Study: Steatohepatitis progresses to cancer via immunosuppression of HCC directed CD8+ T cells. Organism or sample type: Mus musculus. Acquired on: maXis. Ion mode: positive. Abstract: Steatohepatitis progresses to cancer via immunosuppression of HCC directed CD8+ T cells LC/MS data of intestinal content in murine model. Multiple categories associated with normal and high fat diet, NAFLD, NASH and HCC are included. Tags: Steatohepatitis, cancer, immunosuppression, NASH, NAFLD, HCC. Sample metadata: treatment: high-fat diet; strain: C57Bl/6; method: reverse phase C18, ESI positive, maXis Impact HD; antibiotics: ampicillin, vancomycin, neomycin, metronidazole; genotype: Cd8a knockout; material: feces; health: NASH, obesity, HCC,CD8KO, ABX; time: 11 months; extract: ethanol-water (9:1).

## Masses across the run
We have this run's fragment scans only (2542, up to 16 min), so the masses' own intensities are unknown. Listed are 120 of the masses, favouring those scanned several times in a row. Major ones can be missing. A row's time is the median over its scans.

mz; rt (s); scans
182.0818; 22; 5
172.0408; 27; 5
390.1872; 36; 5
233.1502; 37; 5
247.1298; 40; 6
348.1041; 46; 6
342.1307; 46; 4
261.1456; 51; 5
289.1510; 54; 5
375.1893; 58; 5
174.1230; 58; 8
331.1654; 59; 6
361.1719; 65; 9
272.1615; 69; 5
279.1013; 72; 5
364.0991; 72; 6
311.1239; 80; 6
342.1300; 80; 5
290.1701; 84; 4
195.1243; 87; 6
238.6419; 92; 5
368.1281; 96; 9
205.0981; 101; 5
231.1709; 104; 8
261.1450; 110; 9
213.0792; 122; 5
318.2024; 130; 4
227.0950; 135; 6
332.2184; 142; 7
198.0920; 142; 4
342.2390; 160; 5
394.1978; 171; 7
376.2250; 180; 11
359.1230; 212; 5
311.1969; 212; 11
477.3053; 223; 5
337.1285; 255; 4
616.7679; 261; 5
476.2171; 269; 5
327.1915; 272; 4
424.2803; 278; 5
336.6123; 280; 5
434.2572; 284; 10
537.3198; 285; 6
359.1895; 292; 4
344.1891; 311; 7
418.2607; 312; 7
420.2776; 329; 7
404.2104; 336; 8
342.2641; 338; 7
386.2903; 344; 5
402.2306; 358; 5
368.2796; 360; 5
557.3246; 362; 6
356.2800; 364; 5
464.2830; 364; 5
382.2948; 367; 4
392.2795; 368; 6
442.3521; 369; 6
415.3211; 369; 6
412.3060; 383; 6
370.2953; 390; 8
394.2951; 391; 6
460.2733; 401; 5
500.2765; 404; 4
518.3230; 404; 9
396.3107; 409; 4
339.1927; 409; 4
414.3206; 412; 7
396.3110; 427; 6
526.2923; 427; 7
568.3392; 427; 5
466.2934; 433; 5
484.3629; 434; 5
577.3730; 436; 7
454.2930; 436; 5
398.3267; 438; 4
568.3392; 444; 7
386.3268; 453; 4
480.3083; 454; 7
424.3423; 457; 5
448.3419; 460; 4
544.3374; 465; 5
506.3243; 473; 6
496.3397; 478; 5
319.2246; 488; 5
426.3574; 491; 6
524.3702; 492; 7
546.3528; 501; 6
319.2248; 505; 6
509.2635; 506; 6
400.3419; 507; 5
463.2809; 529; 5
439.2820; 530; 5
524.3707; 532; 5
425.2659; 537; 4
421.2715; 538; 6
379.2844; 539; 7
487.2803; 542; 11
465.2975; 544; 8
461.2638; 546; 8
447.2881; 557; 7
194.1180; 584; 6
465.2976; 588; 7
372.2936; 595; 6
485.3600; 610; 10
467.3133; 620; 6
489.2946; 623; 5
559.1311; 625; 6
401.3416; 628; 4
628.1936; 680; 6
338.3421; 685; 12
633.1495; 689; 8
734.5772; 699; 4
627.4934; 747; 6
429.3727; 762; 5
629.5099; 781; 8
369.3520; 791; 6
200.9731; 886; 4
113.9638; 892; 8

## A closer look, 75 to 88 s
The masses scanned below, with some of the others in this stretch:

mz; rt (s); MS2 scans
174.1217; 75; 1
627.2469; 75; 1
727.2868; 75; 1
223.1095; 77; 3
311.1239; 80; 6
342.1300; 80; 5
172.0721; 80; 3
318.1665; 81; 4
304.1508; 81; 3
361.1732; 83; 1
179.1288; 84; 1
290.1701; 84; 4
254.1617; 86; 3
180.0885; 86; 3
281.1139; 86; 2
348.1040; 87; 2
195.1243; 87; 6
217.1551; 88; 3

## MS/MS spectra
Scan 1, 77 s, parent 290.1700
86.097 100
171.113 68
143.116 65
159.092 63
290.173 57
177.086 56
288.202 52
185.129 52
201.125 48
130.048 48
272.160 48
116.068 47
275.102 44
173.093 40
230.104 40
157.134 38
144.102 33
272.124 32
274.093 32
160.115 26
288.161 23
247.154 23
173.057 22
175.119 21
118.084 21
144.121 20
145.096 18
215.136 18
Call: Ion formula probably C12H24N3O5+. A better scan would help confirm this.
Peaks:
290.173 C12H24N3O5+ precursor
272.160 C12H22N3O4+ loss of H2O
230.104 C10H16NO5+ loss of C2H8N2
185.129 C9H17N2O2+ loss of C3H7NO3
177.086 C6H13N2O4+ loss of C6H11NO
173.093 C7H13N2O3+ loss of C5H11NO2
173.057 C6H9N2O4+ loss of C6H15NO
171.113 C8H15N2O2+ loss of C4H9NO3
159.092 C10H11N2+
157.134 C8H17N2O+ loss of C4H7NO4
145.096 C6H13N2O2+ loss of C6H11NO3
144.102 C7H14NO2+ loss of C5H10N2O3
130.048 C5H8NO3+ loss of C7H16N2O2
86.097 C5H12N+

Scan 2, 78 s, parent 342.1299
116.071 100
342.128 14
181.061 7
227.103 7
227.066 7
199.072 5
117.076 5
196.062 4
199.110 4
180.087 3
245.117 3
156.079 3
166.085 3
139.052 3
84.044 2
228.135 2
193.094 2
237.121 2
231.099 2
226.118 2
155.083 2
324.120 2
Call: Ion formula probably C14H20N3O7+.
Possible structures (probability):
Glu-Asp-Pro, NC(CCC(=O)O)C(=O)NC(CC(=O)O)C(=O)N1CCCC1C(=O)O as [M+H-H2O]+ (0.09)
O=C(O)CC(NC(=O)C1CCC(=O)N1)C(=O)N1CCCC1C(=O)O as [M+H]+ (in silico) (0.03)
none of these (0.88)
Peaks:
342.128 C14H20N3O7+ precursor
227.103 C10H15N2O4+ loss of C4H5NO3
227.066 C9H11N2O5+ loss of C5H9NO2
199.072 C8H11N2O4+ loss of C6H9NO3
181.061 C8H9N2O3+ loss of C6H11NO4
116.071 C5H10NO2+

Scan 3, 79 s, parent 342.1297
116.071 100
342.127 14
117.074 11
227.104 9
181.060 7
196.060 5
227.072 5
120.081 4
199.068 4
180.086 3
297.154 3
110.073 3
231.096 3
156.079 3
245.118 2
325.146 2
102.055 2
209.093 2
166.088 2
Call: Ion formula probably C14H20N3O7+.
Possible structures (probability):
Glu-Asp-Pro, NC(CCC(=O)O)C(=O)NC(CC(=O)O)C(=O)N1CCCC1C(=O)O as [M+H-H2O]+ (0.09)
O=C(O)CC(NC(=O)C1CCC(=O)N1)C(=O)N1CCCC1C(=O)O as [M+H]+ (in silico) (0.03)
none of these (0.88)
Peaks:
342.127 C14H20N3O7+ precursor
227.104 C10H15N2O4+ loss of C4H5NO3
196.060 C9H10NO4+ loss of C5H10N2O3
181.060 C8H9N2O3+ loss of C6H11NO4
120.081 C8H10N+
116.071 C5H10NO2+

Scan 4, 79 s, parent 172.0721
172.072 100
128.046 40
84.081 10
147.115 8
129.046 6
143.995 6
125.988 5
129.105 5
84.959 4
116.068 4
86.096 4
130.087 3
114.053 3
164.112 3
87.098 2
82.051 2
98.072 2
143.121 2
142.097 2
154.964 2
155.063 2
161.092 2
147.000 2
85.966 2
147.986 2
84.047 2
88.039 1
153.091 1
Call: Tentatively Metronidazole, Cc1ncc([N+](=O)[O-])n1CCO (C6H9N3O3, [M+H]+).
Possible structures for C6H9N3O3 [M+H]+ (probability):
Metronidazole, Cc1ncc([N+](=O)[O-])n1CCO (0.61)
2-(2-methyl-4-nitroimidazol-1-yl)ethanol, Cc1nc([N+](=O)[O-])cn1CCO (0.08)
none of these (0.31)
Peaks:
172.072 C6H10N3O3+ precursor
128.046 C4H6N3O2+ loss of C2H4O
98.072 C4H8N3+ loss of C2H2O3
84.081 C5H10N+ loss of CN2O3

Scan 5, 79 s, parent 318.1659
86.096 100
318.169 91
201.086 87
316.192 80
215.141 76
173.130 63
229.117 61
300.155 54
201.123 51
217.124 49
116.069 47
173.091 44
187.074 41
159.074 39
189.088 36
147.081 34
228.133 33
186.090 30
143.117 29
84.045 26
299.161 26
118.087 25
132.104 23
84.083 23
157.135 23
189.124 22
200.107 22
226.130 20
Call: Ion formula probably C13H24N3O6+.
Peaks:
318.169 C13H24N3O6+ precursor
300.155 C13H22N3O5+ loss of H2O
229.117 C10H17N2O4+ loss of C3H7NO2
228.133 C10H18N3O3+ loss of C3H6O3
226.130 C8H20NO6+ loss of C5H4N2
215.141 C10H19N2O3+ loss of C3H5NO3
201.123 C9H17N2O3+ loss of C4H7NO3
201.086 C8H13N2O4+ loss of C5H11NO2
189.124 C8H17N2O3+ loss of C5H7NO3
189.088 C7H13N2O4+ loss of C6H11NO2
186.090 C12H12NO+
173.091 C7H13N2O3+ loss of C6H11NO3
157.135 C8H17N2O+ loss of C5H7NO5
147.081 C10H11O+
143.117 C7H15N2O+ loss of C6H9NO5
118.087 C5H12NO2+
86.096 C5H12N+
84.045 C4H6NO+

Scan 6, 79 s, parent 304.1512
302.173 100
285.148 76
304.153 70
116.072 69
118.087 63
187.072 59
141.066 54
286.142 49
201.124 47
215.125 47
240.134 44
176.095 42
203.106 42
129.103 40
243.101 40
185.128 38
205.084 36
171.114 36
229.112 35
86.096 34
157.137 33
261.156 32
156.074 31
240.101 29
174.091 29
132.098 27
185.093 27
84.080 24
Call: Ion formula probably C12H22N3O6+. A better scan would help confirm this.
Peaks:
304.153 C12H22N3O6+ precursor
286.142 C12H20N3O5+ loss of H2O
240.134 C11H18N3O3+ loss of CH2O2 + H2O
201.124 C9H17N2O3+ loss of C3H5NO3
187.072 C7H11N2O4+ loss of C5H11NO2
185.128 C9H17N2O2+ loss of C3H5NO4
185.093 C8H13N2O3+ loss of C4H9NO3
174.091 C11H12NO+
171.114 C8H15N2O2+ loss of C4H7NO4
141.066 C6H9N2O2+ loss of C6H13NO4
129.103 C6H13N2O+ loss of C6H9NO5
118.087 C5H12NO2+ loss of C7H10N2O4
116.072 C5H10NO2+ loss of C7H12N2O4
86.096 C5H12N+
84.080 C5H10N+

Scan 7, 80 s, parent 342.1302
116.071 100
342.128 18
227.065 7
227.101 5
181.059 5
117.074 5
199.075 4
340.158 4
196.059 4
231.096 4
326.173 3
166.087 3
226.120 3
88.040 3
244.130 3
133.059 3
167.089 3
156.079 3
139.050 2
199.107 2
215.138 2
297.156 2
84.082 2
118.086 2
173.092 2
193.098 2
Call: Ion formula probably C14H20N3O7+.
Possible structures (probability):
Glu-Asp-Pro, NC(CCC(=O)O)C(=O)NC(CC(=O)O)C(=O)N1CCCC1C(=O)O as [M+H-H2O]+ (0.09)
O=C(O)CC(NC(=O)C1CCC(=O)N1)C(=O)N1CCCC1C(=O)O as [M+H]+ (in silico) (0.03)
none of these (0.88)
Peaks:
342.128 C14H20N3O7+ precursor
227.101 C10H15N2O4+ loss of C4H5NO3
227.065 C9H11N2O5+ loss of C5H9NO2
181.059 C8H9N2O3+ loss of C6H11NO4
116.071 C5H10NO2+

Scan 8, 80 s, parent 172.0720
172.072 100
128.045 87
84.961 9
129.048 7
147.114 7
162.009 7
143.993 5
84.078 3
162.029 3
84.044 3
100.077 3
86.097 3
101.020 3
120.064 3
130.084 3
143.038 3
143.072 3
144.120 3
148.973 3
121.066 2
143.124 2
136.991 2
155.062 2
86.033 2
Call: Tentatively Metronidazole, Cc1ncc([N+](=O)[O-])n1CCO (C6H9N3O3, [M+H]+). A better scan would help confirm this.
Possible structures for C6H9N3O3 [M+H]+ (probability):
Metronidazole, Cc1ncc([N+](=O)[O-])n1CCO (0.57)
2-(2-methyl-4-nitroimidazol-1-yl)ethanol, Cc1nc([N+](=O)[O-])cn1CCO (0.07)
none of these (0.36)
Peaks:
172.072 C6H10N3O3+ precursor
128.045 C4H6N3O2+ loss of C2H4O

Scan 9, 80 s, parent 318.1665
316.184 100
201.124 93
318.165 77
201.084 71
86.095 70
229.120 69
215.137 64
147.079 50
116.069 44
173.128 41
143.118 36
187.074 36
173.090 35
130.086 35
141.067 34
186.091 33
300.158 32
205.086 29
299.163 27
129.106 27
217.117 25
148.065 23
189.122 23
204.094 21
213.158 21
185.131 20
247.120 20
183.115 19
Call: C13H24N3O6+; most likely C13H23N3O6 as [M+H]+. No structure assigned. A better scan would help confirm this.
Peaks:
318.165 C13H24N3O6+ precursor
300.158 C13H22N3O5+ loss of H2O
229.120 C10H17N2O4+ loss of C3H7NO2
217.117 C9H17N2O4+ loss of C4H7NO2
215.137 C10H19N2O3+ loss of C3H5NO3
213.158 C11H21N2O2+ loss of C2H3NO4
205.086 C12H13O3+
201.124 C9H17N2O3+ loss of C4H7NO3
189.122 C8H17N2O3+ loss of C5H7NO3
186.091 C12H12NO+
173.128 C8H17N2O2+ loss of C5H7NO4
143.118 C7H15N2O+ loss of C6H9NO5
141.067 C6H9N2O2+ loss of C7H15NO4
130.086 C6H12NO2+ loss of C7H12N2O4
116.069 C5H10NO2+
86.095 C5H12N+

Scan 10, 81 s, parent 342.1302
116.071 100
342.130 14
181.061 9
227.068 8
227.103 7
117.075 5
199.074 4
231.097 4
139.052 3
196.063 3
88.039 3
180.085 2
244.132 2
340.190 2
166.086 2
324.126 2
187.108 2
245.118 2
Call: Ion formula probably C14H20N3O7+.
Possible structures (probability):
Glu-Asp-Pro, NC(CCC(=O)O)C(=O)NC(CC(=O)O)C(=O)N1CCCC1C(=O)O as [M+H-H2O]+ (0.09)
O=C(O)CC(NC(=O)C1CCC(=O)N1)C(=O)N1CCCC1C(=O)O as [M+H]+ (in silico) (0.03)
none of these (0.88)
Peaks:
342.130 C14H20N3O7+ precursor
227.103 C10H15N2O4+ loss of C4H5NO3
227.068 C9H11N2O5+ loss of C5H9NO2
181.061 C8H9N2O3+ loss of C6H11NO4
116.071 C5H10NO2+

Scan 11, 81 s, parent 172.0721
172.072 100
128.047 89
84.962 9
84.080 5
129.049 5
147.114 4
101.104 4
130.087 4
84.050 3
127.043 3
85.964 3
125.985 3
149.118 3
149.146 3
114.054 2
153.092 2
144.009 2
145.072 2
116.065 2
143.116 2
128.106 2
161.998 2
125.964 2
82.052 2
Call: Ion formula probably C6H10N3O3+. A better scan would help confirm this.

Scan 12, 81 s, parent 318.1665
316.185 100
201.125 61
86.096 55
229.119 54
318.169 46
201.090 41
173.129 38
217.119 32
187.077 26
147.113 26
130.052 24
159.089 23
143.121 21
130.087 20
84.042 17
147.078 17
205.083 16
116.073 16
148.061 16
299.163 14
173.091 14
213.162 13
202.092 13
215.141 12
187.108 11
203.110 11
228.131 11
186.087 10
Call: C13H24N3O6+; most likely C13H23N3O6 as [M+H]+. No structure assigned. A better scan would help confirm this.
Peaks:
318.169 C13H24N3O6+ precursor
229.119 C10H17N2O4+ loss of C3H7NO2
217.119 C9H17N2O4+ loss of C4H7NO2
215.141 C10H19N2O3+ loss of C3H5NO3
213.162 C11H21N2O2+ loss of C2H3NO4
205.083 C7H13N2O5+ loss of C6H11NO
201.125 C9H17N2O3+ loss of C4H7NO3
187.108 C8H15N2O3+ loss of C5H9NO3
187.077 C12H11O2+
186.087 C7H12N3O3+ loss of C6H12O3
173.129 C8H17N2O2+ loss of C5H7NO4
173.091 C7H13N2O3+ loss of C6H11NO3
148.061 C5H10NO4+ loss of C8H14N2O2
147.113 C6H15N2O2+ loss of C7H9NO4
147.078 C5H11N2O3+ loss of C8H13NO3
130.087 C6H12NO2+ loss of C7H12N2O4
86.096 C5H12N+

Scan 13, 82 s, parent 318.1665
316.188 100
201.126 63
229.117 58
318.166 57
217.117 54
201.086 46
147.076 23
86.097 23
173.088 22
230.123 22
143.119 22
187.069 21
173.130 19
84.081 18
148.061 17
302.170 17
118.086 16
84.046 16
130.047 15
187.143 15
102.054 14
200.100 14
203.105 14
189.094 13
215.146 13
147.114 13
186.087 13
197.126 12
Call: C13H24N3O6+; most likely C13H23N3O6 as [M+H]+. No structure assigned. A better scan would help confirm this.
Peaks:
318.166 C13H24N3O6+ precursor
229.117 C10H17N2O4+ loss of C3H7NO2
217.117 C9H17N2O4+ loss of C4H7NO2
201.086 C8H13N2O4+ loss of C5H11NO2
187.143 C9H19N2O2+ loss of C4H5NO4
186.087 C7H12N3O3+ loss of C6H12O3
173.130 C8H17N2O2+ loss of C5H7NO4
148.061 C5H10NO4+ loss of C8H14N2O2
147.114 C6H15N2O2+ loss of C7H9NO4
147.076 C5H11N2O3+ loss of C8H13NO3
143.119 C7H15N2O+ loss of C6H9NO5
118.086 C5H12NO2+
102.054 C4H8NO2+
86.097 C5H12N+
84.081 C5H10N+
84.046 C4H6NO+

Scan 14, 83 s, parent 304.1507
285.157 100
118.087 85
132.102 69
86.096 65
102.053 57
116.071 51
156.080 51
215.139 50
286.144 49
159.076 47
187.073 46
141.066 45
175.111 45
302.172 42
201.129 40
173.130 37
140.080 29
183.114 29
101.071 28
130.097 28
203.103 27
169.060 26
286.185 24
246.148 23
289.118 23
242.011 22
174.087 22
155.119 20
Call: Losses from the precursor: C8H13NO5 to 101.071. By mass alone: 118.087 C5H12NO2+, 116.071 C5H10NO2+, 102.053 C4H8NO2+, 101.071 C4H9N2O+, 86.096 C5H12N+. Possible markers: 86.096 (leucine or isoleucine immonium). Formula: undetermined. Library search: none.

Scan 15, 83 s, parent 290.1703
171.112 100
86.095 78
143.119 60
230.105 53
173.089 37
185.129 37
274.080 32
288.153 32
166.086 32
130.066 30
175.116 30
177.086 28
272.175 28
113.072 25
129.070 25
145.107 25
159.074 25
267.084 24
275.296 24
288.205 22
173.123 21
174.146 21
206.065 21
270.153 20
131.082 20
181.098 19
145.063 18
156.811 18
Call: By mass alone: 143.119 C7H15N2O+, 129.070 C10H9+, 113.072 C5H9N2O+, 86.095 C5H12N+. Possible markers: 86.095 (leucine or isoleucine immonium). Tentative formulas, best first: C12H24N3O5+, score 0.11. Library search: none.

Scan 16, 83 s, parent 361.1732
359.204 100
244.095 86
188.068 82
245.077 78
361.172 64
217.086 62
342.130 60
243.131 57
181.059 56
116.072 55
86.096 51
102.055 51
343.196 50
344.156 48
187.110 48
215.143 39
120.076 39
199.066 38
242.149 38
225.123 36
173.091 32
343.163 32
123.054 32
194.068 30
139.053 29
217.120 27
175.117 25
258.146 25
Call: Losses from the precursor: H2O to 343.163. By mass alone: 116.072 C5H10NO2+, 102.055 C4H8NO2+, 86.096 C5H12N+. Possible markers: 86.096 (leucine or isoleucine immonium). Formula: undetermined. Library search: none.

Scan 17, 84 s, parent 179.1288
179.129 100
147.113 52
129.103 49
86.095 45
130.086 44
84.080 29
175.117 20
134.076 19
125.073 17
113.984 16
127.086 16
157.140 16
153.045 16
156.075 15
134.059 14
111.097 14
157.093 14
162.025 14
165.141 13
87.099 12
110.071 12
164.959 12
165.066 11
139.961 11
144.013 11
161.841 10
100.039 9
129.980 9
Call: By mass alone: 86.095 C5H12N+, 84.080 C5H10N+. Possible markers: 86.095 (leucine or isoleucine immonium), 84.080 (lysine or pipecolate immonium). Formula: undetermined. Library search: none.

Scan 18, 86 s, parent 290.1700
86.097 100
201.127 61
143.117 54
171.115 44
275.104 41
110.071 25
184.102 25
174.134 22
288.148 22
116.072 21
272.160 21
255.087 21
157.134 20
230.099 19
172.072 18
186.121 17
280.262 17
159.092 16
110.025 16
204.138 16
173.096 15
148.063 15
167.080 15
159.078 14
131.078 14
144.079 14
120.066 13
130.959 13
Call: Losses from the precursor: H2O to 272.160. By mass alone: 116.072 C5H10NO2+, 86.097 C5H12N+. Possible markers: 86.097 (leucine or isoleucine immonium). Tentative formulas, best first: C12H24N3O5+, score 0.28. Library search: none.

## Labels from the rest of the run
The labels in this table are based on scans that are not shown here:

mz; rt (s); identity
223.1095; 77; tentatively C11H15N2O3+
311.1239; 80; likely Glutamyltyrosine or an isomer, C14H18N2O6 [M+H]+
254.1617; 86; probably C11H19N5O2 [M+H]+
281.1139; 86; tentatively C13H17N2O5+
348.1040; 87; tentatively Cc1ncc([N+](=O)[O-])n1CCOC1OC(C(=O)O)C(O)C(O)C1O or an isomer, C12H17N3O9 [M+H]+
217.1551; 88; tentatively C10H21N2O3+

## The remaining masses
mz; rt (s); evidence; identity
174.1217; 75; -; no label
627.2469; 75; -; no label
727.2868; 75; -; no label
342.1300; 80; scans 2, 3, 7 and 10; tentatively C14H20N3O7+
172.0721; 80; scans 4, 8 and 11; tentatively Metronidazole, C6H9N3O3 [M+H]+
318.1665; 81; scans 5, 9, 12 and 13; probably C13H23N3O6 [M+H]+
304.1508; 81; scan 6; tentatively C12H22N3O6+
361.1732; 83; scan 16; no label
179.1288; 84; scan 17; no label
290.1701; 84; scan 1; tentatively C12H24N3O5+
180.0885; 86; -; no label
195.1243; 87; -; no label